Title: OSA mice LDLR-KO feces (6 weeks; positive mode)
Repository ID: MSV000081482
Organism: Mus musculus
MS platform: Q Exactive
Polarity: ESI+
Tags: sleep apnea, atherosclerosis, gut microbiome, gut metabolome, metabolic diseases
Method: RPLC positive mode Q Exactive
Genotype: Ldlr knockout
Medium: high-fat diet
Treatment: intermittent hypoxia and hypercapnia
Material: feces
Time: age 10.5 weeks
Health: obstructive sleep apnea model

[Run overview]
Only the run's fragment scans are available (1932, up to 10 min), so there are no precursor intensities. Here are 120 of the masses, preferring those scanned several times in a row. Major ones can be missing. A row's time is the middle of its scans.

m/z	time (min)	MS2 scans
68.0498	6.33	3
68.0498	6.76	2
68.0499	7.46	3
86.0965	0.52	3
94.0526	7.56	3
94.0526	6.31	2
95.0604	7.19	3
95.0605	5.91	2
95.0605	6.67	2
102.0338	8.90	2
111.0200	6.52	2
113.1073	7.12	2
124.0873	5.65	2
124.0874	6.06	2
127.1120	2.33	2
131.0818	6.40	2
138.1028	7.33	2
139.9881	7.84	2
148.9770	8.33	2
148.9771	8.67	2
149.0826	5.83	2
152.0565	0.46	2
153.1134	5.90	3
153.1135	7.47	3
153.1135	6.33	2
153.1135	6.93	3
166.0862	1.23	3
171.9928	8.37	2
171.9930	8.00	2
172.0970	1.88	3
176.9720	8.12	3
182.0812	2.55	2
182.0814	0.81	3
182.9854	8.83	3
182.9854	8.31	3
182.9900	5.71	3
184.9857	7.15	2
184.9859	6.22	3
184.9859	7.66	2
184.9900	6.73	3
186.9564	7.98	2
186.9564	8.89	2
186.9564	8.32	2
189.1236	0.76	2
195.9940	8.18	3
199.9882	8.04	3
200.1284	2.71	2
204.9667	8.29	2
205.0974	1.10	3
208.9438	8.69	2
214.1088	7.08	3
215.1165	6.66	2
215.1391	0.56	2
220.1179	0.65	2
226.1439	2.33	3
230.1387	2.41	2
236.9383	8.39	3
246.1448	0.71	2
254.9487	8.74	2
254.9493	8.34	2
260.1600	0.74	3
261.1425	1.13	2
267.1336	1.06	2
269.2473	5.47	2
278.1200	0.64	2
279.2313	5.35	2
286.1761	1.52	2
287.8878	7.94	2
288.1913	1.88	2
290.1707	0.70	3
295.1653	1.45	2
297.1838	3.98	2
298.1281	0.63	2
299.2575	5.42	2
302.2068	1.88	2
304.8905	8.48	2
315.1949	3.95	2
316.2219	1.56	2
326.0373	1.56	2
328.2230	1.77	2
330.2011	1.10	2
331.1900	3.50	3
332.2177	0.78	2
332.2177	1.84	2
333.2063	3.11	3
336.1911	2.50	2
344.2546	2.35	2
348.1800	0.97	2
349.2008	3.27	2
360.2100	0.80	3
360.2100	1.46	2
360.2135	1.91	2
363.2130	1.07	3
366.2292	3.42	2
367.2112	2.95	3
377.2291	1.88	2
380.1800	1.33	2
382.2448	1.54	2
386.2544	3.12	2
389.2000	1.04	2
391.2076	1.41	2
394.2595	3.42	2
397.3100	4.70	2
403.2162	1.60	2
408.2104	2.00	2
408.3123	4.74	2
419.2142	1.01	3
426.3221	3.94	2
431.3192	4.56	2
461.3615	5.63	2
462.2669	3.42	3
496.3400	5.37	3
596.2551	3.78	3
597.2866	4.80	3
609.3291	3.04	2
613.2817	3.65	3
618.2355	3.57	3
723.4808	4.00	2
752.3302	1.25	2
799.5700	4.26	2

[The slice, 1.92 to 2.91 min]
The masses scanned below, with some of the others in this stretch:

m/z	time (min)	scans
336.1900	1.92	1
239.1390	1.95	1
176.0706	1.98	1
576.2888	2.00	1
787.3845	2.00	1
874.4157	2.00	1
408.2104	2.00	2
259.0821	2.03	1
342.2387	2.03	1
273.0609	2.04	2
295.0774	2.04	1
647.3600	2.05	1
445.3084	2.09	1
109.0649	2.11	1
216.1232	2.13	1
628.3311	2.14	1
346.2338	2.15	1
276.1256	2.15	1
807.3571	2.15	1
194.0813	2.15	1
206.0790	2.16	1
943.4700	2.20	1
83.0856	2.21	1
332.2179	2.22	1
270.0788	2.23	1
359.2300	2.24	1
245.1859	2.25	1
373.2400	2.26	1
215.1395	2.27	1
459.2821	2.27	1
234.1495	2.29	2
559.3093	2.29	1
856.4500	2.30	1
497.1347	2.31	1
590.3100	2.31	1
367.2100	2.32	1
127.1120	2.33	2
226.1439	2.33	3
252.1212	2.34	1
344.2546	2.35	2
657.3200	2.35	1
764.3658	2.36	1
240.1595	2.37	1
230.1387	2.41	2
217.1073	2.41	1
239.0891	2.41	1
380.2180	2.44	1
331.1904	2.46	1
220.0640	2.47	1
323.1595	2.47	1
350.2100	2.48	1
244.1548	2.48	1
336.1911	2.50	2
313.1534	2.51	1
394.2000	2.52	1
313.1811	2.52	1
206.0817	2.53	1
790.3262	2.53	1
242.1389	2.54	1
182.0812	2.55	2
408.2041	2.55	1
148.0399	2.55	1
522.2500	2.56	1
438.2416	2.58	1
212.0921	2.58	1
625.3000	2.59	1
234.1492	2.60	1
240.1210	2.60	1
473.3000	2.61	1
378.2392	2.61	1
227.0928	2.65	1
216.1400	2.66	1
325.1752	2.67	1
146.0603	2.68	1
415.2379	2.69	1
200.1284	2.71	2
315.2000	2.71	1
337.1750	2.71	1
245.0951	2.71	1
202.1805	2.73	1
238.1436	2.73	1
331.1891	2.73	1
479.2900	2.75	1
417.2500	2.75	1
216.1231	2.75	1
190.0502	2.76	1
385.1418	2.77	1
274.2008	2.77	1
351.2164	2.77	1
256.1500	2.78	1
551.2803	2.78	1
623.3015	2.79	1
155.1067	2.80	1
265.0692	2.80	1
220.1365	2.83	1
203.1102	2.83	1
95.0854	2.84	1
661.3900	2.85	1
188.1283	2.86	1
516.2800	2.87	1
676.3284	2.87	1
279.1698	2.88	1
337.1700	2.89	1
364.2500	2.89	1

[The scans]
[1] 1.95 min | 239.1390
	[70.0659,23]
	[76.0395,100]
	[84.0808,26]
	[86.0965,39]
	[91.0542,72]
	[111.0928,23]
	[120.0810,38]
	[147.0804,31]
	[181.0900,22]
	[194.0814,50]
Best ion formula, uncertain: C12H19N2O3+.
Peak assignments: 70.0659 = C4H8N+ loss of C8H11NO3; 76.0395 = C2H6NO2+ loss of C10H13NO; 84.0808 = C5H10N+ loss of C7H9NO3; 86.0965 = C5H12N+ loss of C7H7NO3; 91.0542 = C7H7+ loss of C5H12N2O3; 120.0810 = C8H10N+ loss of C4H9NO3; 147.0804 = C10H11O+ loss of C2H8N2O2; 194.0814 = C10H12NO3+ loss of C2H7N

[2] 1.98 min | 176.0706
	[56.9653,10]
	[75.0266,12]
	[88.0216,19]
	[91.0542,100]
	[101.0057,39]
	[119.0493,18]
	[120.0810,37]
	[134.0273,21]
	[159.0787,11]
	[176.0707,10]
C10H10NO2+; most likely C10H9NO2 as [M+H]+. No structure assigned.
Possible structures for C10H11NO3 [M+H-H2O]+ (probability): 0.12 Phenylacetylglycine, O=C(O)CNC(=O)Cc1ccccc1; 0.88 other
Peak assignments: 91.0542 = C7H7+ loss of C3H3NO2; 119.0493 = C8H7O+ loss of C2H3NO; 120.0810 = C8H10N+ loss of C2O2; 176.0707 = C10H10NO2+ precursor

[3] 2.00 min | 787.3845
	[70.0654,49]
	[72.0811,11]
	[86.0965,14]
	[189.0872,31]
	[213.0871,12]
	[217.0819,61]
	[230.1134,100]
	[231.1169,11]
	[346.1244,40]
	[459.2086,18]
C33H55N8O14+; most likely C33H54N8O14 as [M+H]+. No structure assigned. Likely class: Carboxylic acids and derivatives.
Possible structures for C33H54N8O14 [M+H]+ (probability): 0.11 CCC(C)C(NC(=O)C(CCC(=O)O)NC(=O)C(CCC(=O)O)NC(=O)C(N)CO)C(=O)NC(C(=O)N1CCCC1C(=O)NC(CC(N)=O)C(=O)O)C(C)C (in silico); 0.89 other
Peak assignments: 70.0654 = C4H8N+; 72.0811 = C4H10N+; 86.0965 = C5H12N+; 189.0872 = C7H13N2O4+; 213.0871 = C9H13N2O4+; 217.0819 = C8H13N2O5+; 230.1134 = C9H16N3O4+

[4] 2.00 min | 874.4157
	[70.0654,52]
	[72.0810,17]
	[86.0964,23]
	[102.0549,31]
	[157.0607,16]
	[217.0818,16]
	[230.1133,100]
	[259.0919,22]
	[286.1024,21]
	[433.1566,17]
C36H60N9O16+; most likely C36H59N9O16 as [M+H]+. No structure assigned. Likely class: Carboxylic acids and derivatives.
Peak assignments: 70.0654 = C4H8N+; 72.0810 = C4H10N+; 86.0964 = C5H12N+; 102.0549 = C4H8NO2+; 157.0607 = C6H9N2O3+; 217.0818 = C8H13N2O5+; 230.1133 = C9H16N3O4+; 259.0919 = C10H15N2O6+

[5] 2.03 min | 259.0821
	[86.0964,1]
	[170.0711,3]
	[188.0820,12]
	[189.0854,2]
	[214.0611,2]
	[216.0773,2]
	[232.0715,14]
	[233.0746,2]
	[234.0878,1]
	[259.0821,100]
C12H11N4O3+; most likely C12H10N4O3 as [M+H]+. No structure assigned. Likely class: Pteridines and derivatives.
Possible structures for C12H10N4O3 [M+H]+ (probability): 0.09 8-methoxy-7-methyl-1H-benzo[g]pteridine-2,4-dione, COc1cc2nc3[nH]c(=O)[nH]c(=O)c3nc2cc1C; 0.07 11-hydroxylumichrome, Cc1cc2nc3[nH]c(=O)[nH]c(=O)c3nc2cc1CO; 0.84 other
Peak assignments: 170.0711 = C10H8N3+ loss of C2H3NO3; 188.0820 = C10H10N3O+ loss of C2HNO2; 214.0611 = C11H8N3O2+ loss of CH3NO; 216.0773 = C11H10N3O2+ loss of HNCO; 232.0715 = C11H10N3O3+ loss of HCN; 259.0821 = C12H11N4O3+ precursor

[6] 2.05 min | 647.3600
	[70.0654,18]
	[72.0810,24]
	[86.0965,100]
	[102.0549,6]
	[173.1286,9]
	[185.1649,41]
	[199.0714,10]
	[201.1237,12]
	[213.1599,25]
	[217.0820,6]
C28H51N6O11+; most likely C28H50N6O11 as [M+H]+. No structure assigned.
Peak assignments: 70.0654 = C4H8N+; 72.0810 = C4H10N+; 86.0965 = C5H12N+; 102.0549 = C4H8NO2+; 173.1286 = C8H17N2O2+; 185.1649 = C10H21N2O+; 199.0714 = C8H11N2O4+; 201.1237 = C9H17N2O3+; 213.1599 = C11H21N2O2+; 217.0820 = C8H13N2O5+

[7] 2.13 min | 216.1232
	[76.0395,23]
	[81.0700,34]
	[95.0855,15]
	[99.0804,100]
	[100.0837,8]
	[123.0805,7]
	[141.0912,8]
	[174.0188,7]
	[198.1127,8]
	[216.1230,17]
Ion formula C10H18NO4+; adduct and structure open. Likely class: Carboxylic acids and derivatives.
Possible structures for C10H17NO4 [M+H]+ (probability): 0.09 CC1CCCC(CC(=O)NCC(=O)O)O1 (in silico); 0.03 2-[(2,4,5-trimethyloxolane-3-carbonyl)amino]acetic acid, CC1OC(C)C(C(=O)NCC(=O)O)C1C; 0.88 other
Peak assignments: 76.0395 = C2H6NO2+ loss of C8H12O2; 81.0700 = C6H9+ loss of C4H9NO4; 95.0855 = C7H11+ loss of C3H7NO4; 99.0804 = C6H11O+ loss of C4H7NO3; 123.0805 = C8H11O+ loss of C2H7NO3; 141.0912 = C8H13O2+ loss of C2H5NO2; 198.1127 = C10H16NO3+ loss of H2O; 216.1230 = C10H18NO4+ precursor

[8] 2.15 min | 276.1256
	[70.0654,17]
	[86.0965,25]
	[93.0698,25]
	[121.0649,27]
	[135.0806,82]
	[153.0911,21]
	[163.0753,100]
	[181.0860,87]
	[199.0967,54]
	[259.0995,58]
Ion formula C12H22NO4S+; adduct and structure open.
Peak assignments: 93.0698 = C7H9+ loss of C5H13NO4S; 121.0649 = C8H9O+; 135.0806 = C9H11O+; 153.0911 = C9H13O2+ loss of C3H9NO2S; 163.0753 = C10H11O2+; 181.0860 = C10H13O3+; 199.0967 = C10H15O4+ loss of C2H7NS; 259.0995 = C12H19O4S+ loss of NH3

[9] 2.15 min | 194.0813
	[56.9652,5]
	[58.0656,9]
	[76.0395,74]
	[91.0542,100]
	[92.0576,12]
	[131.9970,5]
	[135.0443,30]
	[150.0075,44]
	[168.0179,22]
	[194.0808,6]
Tentatively Phenylacetylglycine, O=C(O)CNC(=O)Cc1ccccc1 (C10H11NO3, [M+H]+). This spectrum alone may not be enough to confirm it.
Possible structures for C10H11NO3 [M+H]+ (probability): 0.54 Phenylacetylglycine, O=C(O)CNC(=O)Cc1ccccc1; 0.46 other
Peak assignments: 58.0656 = C3H8N+ loss of C7H4O3; 76.0395 = C2H6NO2+ loss of C8H6O; 91.0542 = C7H7+ loss of C3H5NO3; 135.0443 = C8H7O2+ loss of C2H5NO; 194.0808 = C10H12NO3+ precursor

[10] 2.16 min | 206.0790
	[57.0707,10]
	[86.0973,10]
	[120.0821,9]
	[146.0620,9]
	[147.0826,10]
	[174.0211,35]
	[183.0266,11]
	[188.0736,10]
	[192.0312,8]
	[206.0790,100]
Ion formula C9H13NNaO3+; adduct and structure open. This ion alone may not settle the call.

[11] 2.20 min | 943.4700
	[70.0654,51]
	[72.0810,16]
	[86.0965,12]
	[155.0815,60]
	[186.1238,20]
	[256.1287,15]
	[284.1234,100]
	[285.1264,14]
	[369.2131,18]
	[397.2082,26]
C40H67N10O16+; most likely C40H66N10O16 as [M+H]+. No structure assigned.
Peak assignments: 70.0654 = C4H8N+; 72.0810 = C4H10N+; 86.0965 = C5H12N+; 155.0815 = C7H11N2O2+; 186.1238 = C8H16N3O2+; 256.1287 = C11H18N3O4+; 284.1234 = C12H18N3O5+

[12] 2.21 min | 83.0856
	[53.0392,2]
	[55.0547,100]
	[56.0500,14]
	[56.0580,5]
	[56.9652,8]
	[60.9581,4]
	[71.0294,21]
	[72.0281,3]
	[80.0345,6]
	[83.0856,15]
Ion formula C6H11+; adduct and structure open. May be an in-source fragment.
Peak assignments: 55.0547 = C4H7+ loss of C2H4; 83.0856 = C6H11+ precursor

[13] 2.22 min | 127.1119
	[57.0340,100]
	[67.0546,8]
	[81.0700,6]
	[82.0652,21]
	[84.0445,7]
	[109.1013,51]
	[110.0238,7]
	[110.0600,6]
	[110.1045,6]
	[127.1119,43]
C8H15O+; most likely C8H14O as [M+H]+. No structure assigned. Likely class: Organooxygen compounds.
Possible structures for C8H14O [M+H]+ (probability): 0.48 octenal, CCCCCC=CC=O; 0.07 oct-6-en-3-one, CC=CCCC(=O)CC; 0.03 5-methylhept-2-enal, CCC(C)CC=CC=O; 0.42 other
Peak assignments: 57.0340 = C3H5O+ loss of C5H10; 67.0546 = C5H7+ loss of C3H8O; 81.0700 = C6H9+ loss of C2H6O; 109.1013 = C8H13+ loss of H2O; 127.1119 = C8H15O+ precursor

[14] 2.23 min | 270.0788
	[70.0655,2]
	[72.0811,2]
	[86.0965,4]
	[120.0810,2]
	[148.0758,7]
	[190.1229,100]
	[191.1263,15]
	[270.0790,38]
Mass differences fit SO3 to 190.1229. Candidate ion formulas, none certain: C12H16NO4S+ 0.74. Top candidate: [M+H]+ of C12H15NO4S. If C12H16NO4S+: assigned product ions: 190.1229 C12H16NO+, 148.0758 C9H10NO+, 86.0965 C5H12N+. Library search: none.

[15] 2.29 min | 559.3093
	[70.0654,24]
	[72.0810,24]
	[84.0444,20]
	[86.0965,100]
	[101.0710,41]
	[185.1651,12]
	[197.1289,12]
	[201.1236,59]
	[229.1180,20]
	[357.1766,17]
C24H43N6O9+; most likely C24H42N6O9 as [M+H]+. No structure assigned.
Possible structures for C24H42N6O9 [M+H]+ (probability): 0.10 CC(C)CC(NC(=O)C(N)CC(=O)O)C(=O)NC(CCC(N)=O)C(=O)NC(CC(C)C)C(=O)NC(C)C(=O)O (in silico); 0.90 other
Peak assignments: 70.0654 = C4H8N+; 72.0810 = C4H10N+; 84.0444 = C4H6NO+; 86.0965 = C5H12N+; 101.0710 = C4H9N2O+; 185.1651 = C10H21N2O+; 197.1289 = C10H17N2O2+; 201.1236 = C9H17N2O3+; 229.1180 = C10H17N2O4+; 357.1766 = C15H25N4O6+

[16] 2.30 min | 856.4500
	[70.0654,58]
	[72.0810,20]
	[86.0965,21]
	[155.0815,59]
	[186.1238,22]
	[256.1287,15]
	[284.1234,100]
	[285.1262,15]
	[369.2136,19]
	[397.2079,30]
Low-mass fragments fit 86.0965 C5H12N+, 72.0810 C4H10N+, 70.0654 C4H8N+. Possible markers: 86.0965 (leucine or isoleucine immonium), 70.0654 (proline immonium). Formula: undetermined. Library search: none.

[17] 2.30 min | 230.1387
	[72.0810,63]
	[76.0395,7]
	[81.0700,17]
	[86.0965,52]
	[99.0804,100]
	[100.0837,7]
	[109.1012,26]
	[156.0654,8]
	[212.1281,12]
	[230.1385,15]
C11H20NO4+; most likely C11H19NO4 as [M+H]+. No structure assigned. Likely class: Carboxylic acids and derivatives.
Peak assignments: 72.0810 = C4H10N+ loss of C7H10O4; 76.0395 = C2H6NO2+ loss of C9H14O2; 81.0700 = C6H9+ loss of C5H11NO4; 86.0965 = C5H12N+ loss of C6H8O4; 99.0804 = C6H11O+ loss of C5H9NO3; 109.1012 = C8H13+ loss of C3H7NO4; 156.0654 = C7H10NO3+ loss of C4H10O; 212.1281 = C11H18NO3+ loss of H2O; 230.1385 = C11H20NO4+ precursor

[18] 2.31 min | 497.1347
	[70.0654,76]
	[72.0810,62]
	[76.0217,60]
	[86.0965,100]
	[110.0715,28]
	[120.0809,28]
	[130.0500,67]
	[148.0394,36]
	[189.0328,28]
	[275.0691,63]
C20H25N4O9S+; most likely C20H24N4O9S as [M+H]+. No structure assigned.
Possible structures for C20H24N4O9S [M+H]+ (probability): 0.17 CC(=O)NC(CCC(=O)NC(CSC(=O)c1ccccc1NC=O)C(=O)NCC(=O)O)C(=O)O (in silico); 0.83 other
Peak assignments: 70.0654 = C4H8N+; 72.0810 = C4H10N+; 76.0217 = C2H6NS+; 86.0965 = C5H12N+; 110.0715 = C5H8N3+; 120.0809 = C8H10N+; 130.0500 = C5H8NO3+; 148.0394 = C8H6NO2+

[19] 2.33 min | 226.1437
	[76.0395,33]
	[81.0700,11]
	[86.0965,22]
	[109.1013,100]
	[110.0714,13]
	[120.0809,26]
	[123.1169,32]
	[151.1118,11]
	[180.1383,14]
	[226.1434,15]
Ion formula C12H20NO3+; adduct and structure open. Likely class: Carboxylic acids and derivatives.
Peak assignments: 76.0395 = C2H6NO2+ loss of C10H14O; 81.0700 = C6H9+ loss of C6H11NO3; 86.0965 = C5H12N+ loss of C7H8O3; 109.1013 = C8H13+ loss of C4H7NO3; 120.0809 = C8H10N+ loss of C4H10O3; 123.1169 = C9H15+ loss of C3H5NO3; 151.1118 = C10H15O+ loss of C2H5NO2; 180.1383 = C11H18NO+ loss of CH2O2; 226.1434 = C12H20NO3+ precursor

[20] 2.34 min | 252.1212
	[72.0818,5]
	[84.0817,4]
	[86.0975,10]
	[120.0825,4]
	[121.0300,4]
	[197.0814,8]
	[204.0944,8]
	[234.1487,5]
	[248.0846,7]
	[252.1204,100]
Appears at about the same time as scan 17, and the two masses fit one molecule, C11H19NO4, as [M+H]+ there and [M+Na]+ here. That would make the ion C11H19NNaO4+.

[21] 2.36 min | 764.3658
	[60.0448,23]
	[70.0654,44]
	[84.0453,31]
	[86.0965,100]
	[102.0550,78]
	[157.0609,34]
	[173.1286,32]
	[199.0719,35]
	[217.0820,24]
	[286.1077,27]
C31H54N7O15+; most likely C31H53N7O15 as [M+H]+. No structure assigned.
Peak assignments: 60.0448 = C2H6NO+; 70.0654 = C4H8N+; 84.0453 = C4H6NO+; 86.0965 = C5H12N+; 102.0550 = C4H8NO2+; 157.0609 = C6H9N2O3+; 173.1286 = C8H17N2O2+; 217.0820 = C8H13N2O5+

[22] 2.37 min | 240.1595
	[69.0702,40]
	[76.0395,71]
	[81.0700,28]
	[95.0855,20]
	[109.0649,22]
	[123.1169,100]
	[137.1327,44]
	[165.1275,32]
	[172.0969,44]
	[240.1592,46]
C13H22NO3+; most likely C13H21NO3 as [M+H]+. No structure assigned. Likely class: Carboxylic acids and derivatives.
Possible structures for C13H21NO3 [M+H]+ (probability): 0.10 CC(C)=CCCC(C)=CCC(=O)NCC(=O)O (in silico); 0.04 C=C(C)C(CC=C(C)C)CC(=O)NCC(=O)O (in silico); 0.86 other
Peak assignments: 69.0702 = C5H9+ loss of C8H13NO3; 76.0395 = C2H6NO2+ loss of C11H16O; 81.0700 = C6H9+ loss of C7H13NO3; 95.0855 = C7H11+ loss of C6H11NO3; 109.0649 = C7H9O+ loss of C6H13NO2; 123.1169 = C9H15+ loss of C4H7NO3; 137.1327 = C10H17+ loss of C3H5NO3; 165.1275 = C11H17O+ loss of C2H5NO2; 172.0969 = C8H14NO3+ loss of C5H8; 240.1592 = C13H22NO3+ precursor

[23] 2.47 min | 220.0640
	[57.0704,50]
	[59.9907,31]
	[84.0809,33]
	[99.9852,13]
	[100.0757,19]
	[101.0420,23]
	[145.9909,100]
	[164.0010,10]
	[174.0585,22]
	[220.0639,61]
C8H14NO4S+; most likely C8H13NO4S as [M+H]+. No structure assigned.
Peak assignments: 57.0704 = C4H9+ loss of C4H5NO4S; 59.9907 = CH2NS+ loss of C7H12O4; 84.0809 = C5H10N+ loss of C3H4O4S; 99.9852 = C3H2NOS+ loss of C5H12O3; 100.0757 = C5H10NO+ loss of C3H4O3S; 101.0420 = C5H9S+ loss of C3H5NO4; 145.9909 = C4H4NO3S+ loss of C4H10O; 164.0010 = C4H6NO4S+ loss of C4H8; 174.0585 = C7H12NO2S+ loss of CH2O2; 220.0639 = C8H14NO4S+ precursor

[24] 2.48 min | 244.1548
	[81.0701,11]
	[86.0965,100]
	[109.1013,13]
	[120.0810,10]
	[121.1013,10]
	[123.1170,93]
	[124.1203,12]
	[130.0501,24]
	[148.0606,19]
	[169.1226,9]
Ion formula C12H22NO4+; adduct and structure open. Likely class: Carboxylic acids and derivatives.
Peak assignments: 81.0701 = C6H9+ loss of C6H13NO4; 86.0965 = C5H12N+ loss of C7H10O4; 109.1013 = C8H13+ loss of C4H9NO4; 120.0810 = C8H10N+; 121.1013 = C9H13+ loss of C3H9NO4; 123.1170 = C9H15+ loss of C3H7NO4; 130.0501 = C5H8NO3+ loss of C7H14O; 148.0606 = C5H10NO4+ loss of C7H12; 169.1226 = C10H17O2+ loss of C2H5NO2

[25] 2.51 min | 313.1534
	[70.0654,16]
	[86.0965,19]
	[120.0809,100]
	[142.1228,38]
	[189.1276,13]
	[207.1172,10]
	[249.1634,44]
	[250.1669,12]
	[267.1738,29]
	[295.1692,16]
Phe-Phe, NC(Cc1ccccc1)C(=O)NC(Cc1ccccc1)C(=O)O or a close isomer (C18H20N2O3, [M+H]+).
Peak assignments: 70.0654 = C4H8N+; 86.0965 = C5H12N+; 120.0809 = C8H10N+ loss of C10H11NO3; 142.1228 = C8H16NO+ loss of C10H5NO2; 189.1276 = C13H17O+ loss of C5H4N2O2; 207.1172 = C16H15+ loss of C2H6N2O3

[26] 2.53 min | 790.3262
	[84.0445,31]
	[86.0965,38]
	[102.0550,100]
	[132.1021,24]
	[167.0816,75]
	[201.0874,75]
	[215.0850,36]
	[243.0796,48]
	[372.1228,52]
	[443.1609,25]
C32H52N7O14S+; most likely C32H51N7O14S as [M+H]+. No structure assigned. Likely class: Polypeptides.
Peak assignments: 84.0445 = C4H6NO+; 86.0965 = C5H12N+; 102.0550 = C4H8NO2+; 132.1021 = C6H14NO2+; 167.0816 = C8H11N2O2+

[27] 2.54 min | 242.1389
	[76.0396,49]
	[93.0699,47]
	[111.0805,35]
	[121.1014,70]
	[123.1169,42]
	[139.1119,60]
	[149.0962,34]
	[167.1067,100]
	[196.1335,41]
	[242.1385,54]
Ion formula C12H20NO4+; adduct and structure open. Likely class: Carboxylic acids and derivatives.
Peak assignments: 76.0396 = C2H6NO2+ loss of C10H14O2; 93.0699 = C7H9+ loss of C5H11NO4; 111.0805 = C7H11O+ loss of C5H9NO3; 121.1014 = C9H13+ loss of C3H7NO4; 123.1169 = C9H15+ loss of C3H5NO4; 139.1119 = C9H15O+ loss of C3H5NO3; 149.0962 = C10H13O+ loss of C2H7NO3; 167.1067 = C10H15O2+ loss of C2H5NO2; 196.1335 = C11H18NO2+ loss of CH2O2; 242.1385 = C12H20NO4+ precursor

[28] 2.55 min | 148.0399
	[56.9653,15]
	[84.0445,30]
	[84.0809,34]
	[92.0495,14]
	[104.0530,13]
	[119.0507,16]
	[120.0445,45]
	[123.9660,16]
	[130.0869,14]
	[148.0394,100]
Best ion formula, uncertain: C8H6NO2+. This spectrum alone may not be enough to confirm it.

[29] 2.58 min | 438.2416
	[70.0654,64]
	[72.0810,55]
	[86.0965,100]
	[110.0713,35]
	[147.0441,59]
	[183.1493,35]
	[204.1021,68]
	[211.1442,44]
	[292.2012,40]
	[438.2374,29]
Tentatively Dicoumaroyl Spermidine, O=C(C=Cc1ccc(O)cc1)NCCCCNCCCNC(=O)C=Cc1ccc(O)cc1 (C25H31N3O4, [M+H]+).
Possible structures for C25H31N3O4 [M+H]+ (probability): 0.63 Dicoumaroyl Spermidine, O=C(C=Cc1ccc(O)cc1)NCCCCNCCCNC(=O)C=Cc1ccc(O)cc1; 0.05 O=C1CC(c2ccc(O)cc2)NCCCN(C(=O)C=Cc2ccc(O)cc2)CCCCN1; 0.03 NCCCNCCCCN(C(=O)C=Cc1ccc(O)cc1)C(=O)C=Cc1ccc(O)cc1; 0.29 other
Peak assignments: 70.0654 = C4H8N+; 72.0810 = C4H10N+; 86.0965 = C5H12N+; 110.0713 = C5H8N3+; 147.0441 = C9H7O2+; 183.1493 = C10H19N2O+; 204.1021 = C12H14NO2+; 211.1442 = C11H19N2O2+; 292.2012 = C16H26N3O2+ loss of C9H6O2; 438.2374 = C25H32N3O4+ precursor

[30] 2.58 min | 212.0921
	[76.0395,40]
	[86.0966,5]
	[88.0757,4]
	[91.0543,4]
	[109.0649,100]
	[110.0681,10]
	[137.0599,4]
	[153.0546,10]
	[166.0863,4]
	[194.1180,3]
Tentatively the lipid FA 8:3;O amide of glycine (C10H13NO4, [M+H]+).
Peak assignments: 76.0395 = C2H6NO2+ loss of C8H8O2; 109.0649 = C7H9O+ loss of C3H5NO3; 137.0599 = C8H9O2+ loss of C2H5NO2; 153.0546 = C8H9O3+ loss of C2H5NO; 166.0863 = C9H12NO2+ loss of CH2O2

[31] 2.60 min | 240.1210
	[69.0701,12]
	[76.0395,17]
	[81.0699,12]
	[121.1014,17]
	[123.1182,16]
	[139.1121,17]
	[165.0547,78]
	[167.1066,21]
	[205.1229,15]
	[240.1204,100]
Ion formula C10H19NNaO4+; adduct and structure open. This ion alone may not settle the call.

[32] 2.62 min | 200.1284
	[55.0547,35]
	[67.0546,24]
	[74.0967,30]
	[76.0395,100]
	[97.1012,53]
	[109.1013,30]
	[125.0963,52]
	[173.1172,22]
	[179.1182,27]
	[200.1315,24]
Ion formula C10H18NO3+; adduct and structure open. Likely class: Carboxylic acids and derivatives. May be an in-source fragment.
Peak assignments: 55.0547 = C4H7+ loss of C6H11NO3; 67.0546 = C5H7+ loss of C5H11NO3; 74.0967 = C4H12N+ loss of C6H6O3; 76.0395 = C2H6NO2+ loss of C8H12O; 97.1012 = C7H13+ loss of C3H5NO3; 109.1013 = C8H13+ loss of C2H5NO3; 125.0963 = C8H13O+ loss of C2H5NO2; 173.1172 = C9H17O3+ loss of HCN

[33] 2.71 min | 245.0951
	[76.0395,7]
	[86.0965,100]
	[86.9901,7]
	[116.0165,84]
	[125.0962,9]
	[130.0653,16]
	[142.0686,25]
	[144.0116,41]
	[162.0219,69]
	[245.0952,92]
Best ion formula, uncertain: C10H17N2O3S+. Likely class: Carboxylic acids and derivatives.
Possible structures for C10H18N2O4S [M+H-H2O]+ (probability): 0.12 CCCCC(=O)NC(CS)C(=O)NCC(=O)O (in silico); 0.88 other
Peak assignments: 76.0395 = C2H6NO2+ loss of C8H11NOS; 86.0965 = C5H12N+ loss of C5H5NO3S; 86.9901 = C3H3OS+ loss of C7H14N2O2; 116.0165 = C4H6NOS+ loss of C6H11NO2; 125.0962 = C8H13O+ loss of C2H4N2O2S; 130.0653 = C9H8N+; 142.0686 = C7H12NS+ loss of C3H5NO3; 144.0116 = C5H6NO2S+ loss of C5H11NO; 162.0219 = C5H8NO3S+ loss of C5H9N; 245.0952 = C10H17N2O3S+ precursor

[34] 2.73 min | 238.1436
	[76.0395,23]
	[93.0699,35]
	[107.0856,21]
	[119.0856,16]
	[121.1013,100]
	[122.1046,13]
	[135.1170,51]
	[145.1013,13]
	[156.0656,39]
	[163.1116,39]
Ion formula C13H20NO3+; adduct and structure open. Likely class: Carboxylic acids and derivatives.
Peak assignments: 76.0395 = C2H6NO2+ loss of C11H14O; 93.0699 = C7H9+ loss of C6H11NO3; 107.0856 = C8H11+ loss of C5H9NO3; 119.0856 = C9H11+ loss of C4H9NO3; 121.1013 = C9H13+ loss of C4H7NO3; 135.1170 = C10H15+ loss of C3H5NO3; 145.1013 = C11H13+ loss of C2H7NO3; 156.0656 = C7H10NO3+ loss of C6H10; 163.1116 = C11H15O+ loss of C2H5NO2

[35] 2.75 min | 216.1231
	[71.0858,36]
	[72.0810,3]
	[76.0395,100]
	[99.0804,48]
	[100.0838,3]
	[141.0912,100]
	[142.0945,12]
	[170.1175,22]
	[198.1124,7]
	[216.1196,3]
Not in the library, but it fragments like 3-oxo-C8-homoserine lactone (CCCCCC(=O)CC(=O)NC1CCOC1=O) offset by -26.0157 = -C2H2. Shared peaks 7, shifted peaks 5. Ion C10H18NO4+, neutral C10H17NO4. Treat the relationship as a lead only.
Peak assignments: 71.0858 = C5H11+ loss of C5H7NO4; 76.0395 = C2H6NO2+ loss of C8H12O2; 99.0804 = C6H11O+ loss of C4H7NO3; 141.0912 = C8H13O2+ loss of C2H5NO2; 170.1175 = C9H16NO2+ loss of CH2O2; 198.1124 = C10H16NO3+ loss of H2O

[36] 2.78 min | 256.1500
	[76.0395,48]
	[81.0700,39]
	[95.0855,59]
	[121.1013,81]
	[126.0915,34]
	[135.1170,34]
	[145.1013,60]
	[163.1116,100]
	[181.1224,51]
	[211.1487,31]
Low-mass fragments fit 135.1170 C10H15+, 76.0395 C2H6NO2+. Formula: undetermined. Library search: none.

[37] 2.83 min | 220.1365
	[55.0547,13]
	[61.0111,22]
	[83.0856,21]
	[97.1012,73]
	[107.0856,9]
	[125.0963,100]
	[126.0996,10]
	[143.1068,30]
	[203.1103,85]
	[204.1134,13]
Ion formula C10H22NO2S+; adduct and structure open. Likely class: Lactones.
Peak assignments: 55.0547 = C4H7+ loss of C6H15NO2S; 61.0111 = C2H5S+ loss of C8H17NO2; 83.0856 = C6H11+ loss of C4H11NO2S; 97.1012 = C7H13+ loss of C3H9NO2S; 107.0856 = C8H11+; 125.0963 = C8H13O+; 143.1068 = C8H15O2+ loss of C2H7NS; 203.1103 = C10H19O2S+ loss of NH3

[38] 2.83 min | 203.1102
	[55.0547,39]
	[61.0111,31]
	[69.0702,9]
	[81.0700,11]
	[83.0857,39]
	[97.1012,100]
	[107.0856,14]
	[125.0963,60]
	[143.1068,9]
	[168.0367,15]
Ion formula C10H19O2S+; adduct and structure open.
Peak assignments: 55.0547 = C4H7+ loss of C6H12O2S; 61.0111 = C2H5S+ loss of C8H14O2; 69.0702 = C5H9+ loss of C5H10O2S; 81.0700 = C6H9+ loss of C4H10O2S; 83.0857 = C6H11+ loss of C4H8O2S; 97.1012 = C7H13+ loss of C3H6O2S; 107.0856 = C8H11+; 125.0963 = C8H13O+ loss of C2H6OS; 143.1068 = C8H15O2+ loss of C2H4S

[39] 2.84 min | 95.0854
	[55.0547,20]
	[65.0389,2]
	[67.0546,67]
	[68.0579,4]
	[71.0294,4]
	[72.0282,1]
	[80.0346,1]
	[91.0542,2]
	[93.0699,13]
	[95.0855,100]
Ion formula C7H11+; adduct and structure open.
Peak assignments: 55.0547 = C4H7+ loss of C3H4; 67.0546 = C5H7+ loss of C2H4; 95.0855 = C7H11+ precursor

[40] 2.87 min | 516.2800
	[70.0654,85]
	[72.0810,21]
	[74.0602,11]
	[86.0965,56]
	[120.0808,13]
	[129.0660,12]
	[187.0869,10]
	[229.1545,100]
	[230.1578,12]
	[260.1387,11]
C26H38N5O6+; most likely C26H37N5O6 as [M+H]+. No structure assigned.
Possible structures for C26H37N5O6 [M+H]+ (probability): 0.09 CCC(C)C(NC(=O)C1CCCN1C(=O)C(Cc1c[nH]c2ccccc12)NC(=O)C(N)C(C)O)C(=O)O (in silico); 0.04 CC(C)CC(NC(=O)C1CCCN1C(=O)C(Cc1c[nH]c2ccccc12)NC(=O)C(N)C(C)O)C(=O)O (in silico); 0.87 other
Peak assignments: 70.0654 = C4H8N+; 72.0810 = C4H10N+; 74.0602 = C3H8NO+; 86.0965 = C5H12N+; 120.0808 = C8H10N+; 129.0660 = C5H9N2O2+; 187.0869 = C11H11N2O+; 229.1545 = C11H21N2O3+; 260.1387 = C14H18N3O2+

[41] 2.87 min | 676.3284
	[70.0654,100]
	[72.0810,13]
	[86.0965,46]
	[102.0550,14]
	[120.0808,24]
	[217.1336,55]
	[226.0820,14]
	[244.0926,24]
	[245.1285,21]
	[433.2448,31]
C31H46N7O10+; most likely C31H45N7O10 as [M+H]+. No structure assigned. Likely class: Polypeptides.
Peak assignments: 70.0654 = C4H8N+; 72.0810 = C4H10N+; 86.0965 = C5H12N+; 102.0550 = C4H8NO2+; 120.0808 = C8H10N+; 217.1336 = C13H17N2O+; 226.0820 = C9H12N3O4+; 244.0926 = C9H14N3O5+; 245.1285 = C14H17N2O2+

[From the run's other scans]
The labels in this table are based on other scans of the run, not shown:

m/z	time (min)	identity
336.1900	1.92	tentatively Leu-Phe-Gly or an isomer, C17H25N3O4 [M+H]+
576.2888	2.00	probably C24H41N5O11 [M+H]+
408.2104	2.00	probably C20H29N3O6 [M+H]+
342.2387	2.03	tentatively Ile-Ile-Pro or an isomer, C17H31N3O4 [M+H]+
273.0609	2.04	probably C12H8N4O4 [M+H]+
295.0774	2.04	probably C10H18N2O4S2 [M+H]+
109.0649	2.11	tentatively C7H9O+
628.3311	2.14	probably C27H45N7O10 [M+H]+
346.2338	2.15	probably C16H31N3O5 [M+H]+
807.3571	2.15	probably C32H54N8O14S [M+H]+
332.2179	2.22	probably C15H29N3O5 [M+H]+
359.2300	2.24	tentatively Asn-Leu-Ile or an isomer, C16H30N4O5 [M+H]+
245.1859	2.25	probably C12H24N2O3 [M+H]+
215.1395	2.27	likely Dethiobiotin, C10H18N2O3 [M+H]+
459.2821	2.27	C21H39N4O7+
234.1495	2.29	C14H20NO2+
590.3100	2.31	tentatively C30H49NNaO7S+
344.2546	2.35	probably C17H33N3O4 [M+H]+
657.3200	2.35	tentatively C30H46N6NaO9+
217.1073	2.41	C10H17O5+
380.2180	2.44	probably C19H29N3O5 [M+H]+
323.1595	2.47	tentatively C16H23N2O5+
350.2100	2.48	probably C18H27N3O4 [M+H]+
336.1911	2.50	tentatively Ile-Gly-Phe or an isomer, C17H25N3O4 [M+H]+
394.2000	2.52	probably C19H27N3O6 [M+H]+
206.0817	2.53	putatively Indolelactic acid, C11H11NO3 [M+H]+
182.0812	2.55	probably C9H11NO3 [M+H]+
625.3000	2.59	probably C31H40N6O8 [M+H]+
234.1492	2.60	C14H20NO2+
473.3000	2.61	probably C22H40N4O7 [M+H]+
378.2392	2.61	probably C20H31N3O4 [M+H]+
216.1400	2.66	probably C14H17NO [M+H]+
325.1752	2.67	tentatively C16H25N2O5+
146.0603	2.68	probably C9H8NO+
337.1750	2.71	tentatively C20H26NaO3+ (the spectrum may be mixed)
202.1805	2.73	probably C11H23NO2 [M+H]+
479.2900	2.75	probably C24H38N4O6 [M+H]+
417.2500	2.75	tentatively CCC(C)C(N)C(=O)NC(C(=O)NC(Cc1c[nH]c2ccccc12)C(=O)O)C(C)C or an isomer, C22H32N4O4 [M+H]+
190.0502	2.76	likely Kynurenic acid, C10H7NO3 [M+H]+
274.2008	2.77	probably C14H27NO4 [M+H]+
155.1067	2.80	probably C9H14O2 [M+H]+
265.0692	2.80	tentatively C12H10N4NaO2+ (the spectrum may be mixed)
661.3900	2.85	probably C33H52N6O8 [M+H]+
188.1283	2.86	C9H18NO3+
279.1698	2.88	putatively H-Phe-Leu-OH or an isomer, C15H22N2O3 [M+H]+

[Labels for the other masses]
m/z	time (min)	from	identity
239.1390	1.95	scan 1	tentatively C12H19N2O3+
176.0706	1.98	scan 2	probably C10H9NO2 [M+H]+
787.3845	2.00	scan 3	probably C33H54N8O14 [M+H]+
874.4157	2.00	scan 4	probably C36H59N9O16 [M+H]+
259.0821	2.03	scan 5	probably C12H10N4O3 [M+H]+
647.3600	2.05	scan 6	probably C28H50N6O11 [M+H]+
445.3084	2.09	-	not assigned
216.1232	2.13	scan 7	C10H18NO4+
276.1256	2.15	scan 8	C12H22NO4S+
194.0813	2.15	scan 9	tentatively Phenylacetylglycine, C10H11NO3 [M+H]+
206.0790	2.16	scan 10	probably C9H13NNaO3+
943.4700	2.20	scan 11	probably C40H66N10O16 [M+H]+
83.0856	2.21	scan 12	probably C6H11+
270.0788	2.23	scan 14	not assigned
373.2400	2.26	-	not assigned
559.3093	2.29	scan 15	probably C24H42N6O9 [M+H]+
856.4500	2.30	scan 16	not assigned
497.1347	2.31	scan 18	probably C20H24N4O9S [M+H]+
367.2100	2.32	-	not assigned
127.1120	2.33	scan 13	probably C8H14O [M+H]+
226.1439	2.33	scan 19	C12H20NO3+
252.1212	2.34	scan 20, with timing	probably [M+Na]+ of the molecule that gives 230.1387 (C11H19NO4)
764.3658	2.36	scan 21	probably C31H53N7O15 [M+H]+
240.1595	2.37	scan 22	probably C13H21NO3 [M+H]+
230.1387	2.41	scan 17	probably C11H19NO4 [M+H]+
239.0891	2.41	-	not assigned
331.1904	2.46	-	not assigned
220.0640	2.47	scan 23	probably C8H13NO4S [M+H]+
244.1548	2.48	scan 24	C12H22NO4+
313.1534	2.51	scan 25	Phe-Phe or an isomer, C18H20N2O3 [M+H]+
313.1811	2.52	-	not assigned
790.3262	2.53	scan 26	probably C32H51N7O14S [M+H]+
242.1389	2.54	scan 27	C12H20NO4+
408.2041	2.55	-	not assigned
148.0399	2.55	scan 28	tentatively C8H6NO2+
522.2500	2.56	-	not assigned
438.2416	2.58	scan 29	tentatively Dicoumaroyl Spermidine, C25H31N3O4 [M+H]+
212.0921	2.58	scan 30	tentatively FA 8:3;O amide of glycine, C10H13NO4 [M+H]+
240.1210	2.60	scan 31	probably C10H19NNaO4+
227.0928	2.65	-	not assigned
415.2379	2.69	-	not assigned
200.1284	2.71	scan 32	C10H18NO3+
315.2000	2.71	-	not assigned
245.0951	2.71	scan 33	tentatively C10H17N2O3S+
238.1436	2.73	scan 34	C13H20NO3+
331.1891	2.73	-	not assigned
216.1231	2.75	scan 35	C10H18NO4+
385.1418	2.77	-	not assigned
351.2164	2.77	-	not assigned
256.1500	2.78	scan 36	not assigned
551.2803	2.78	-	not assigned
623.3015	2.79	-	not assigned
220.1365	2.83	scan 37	C10H22NO2S+
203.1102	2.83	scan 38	C10H19O2S+
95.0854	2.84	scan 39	C7H11+
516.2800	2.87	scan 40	probably C26H37N5O6 [M+H]+
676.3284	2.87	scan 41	probably C31H45N7O10 [M+H]+
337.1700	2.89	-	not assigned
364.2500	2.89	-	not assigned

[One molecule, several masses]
- At 2.41 min, 2 masses probably come from one molecule, C11H19NO4: 230.1387 [M+H]+ and 252.1212 [M+Na]+.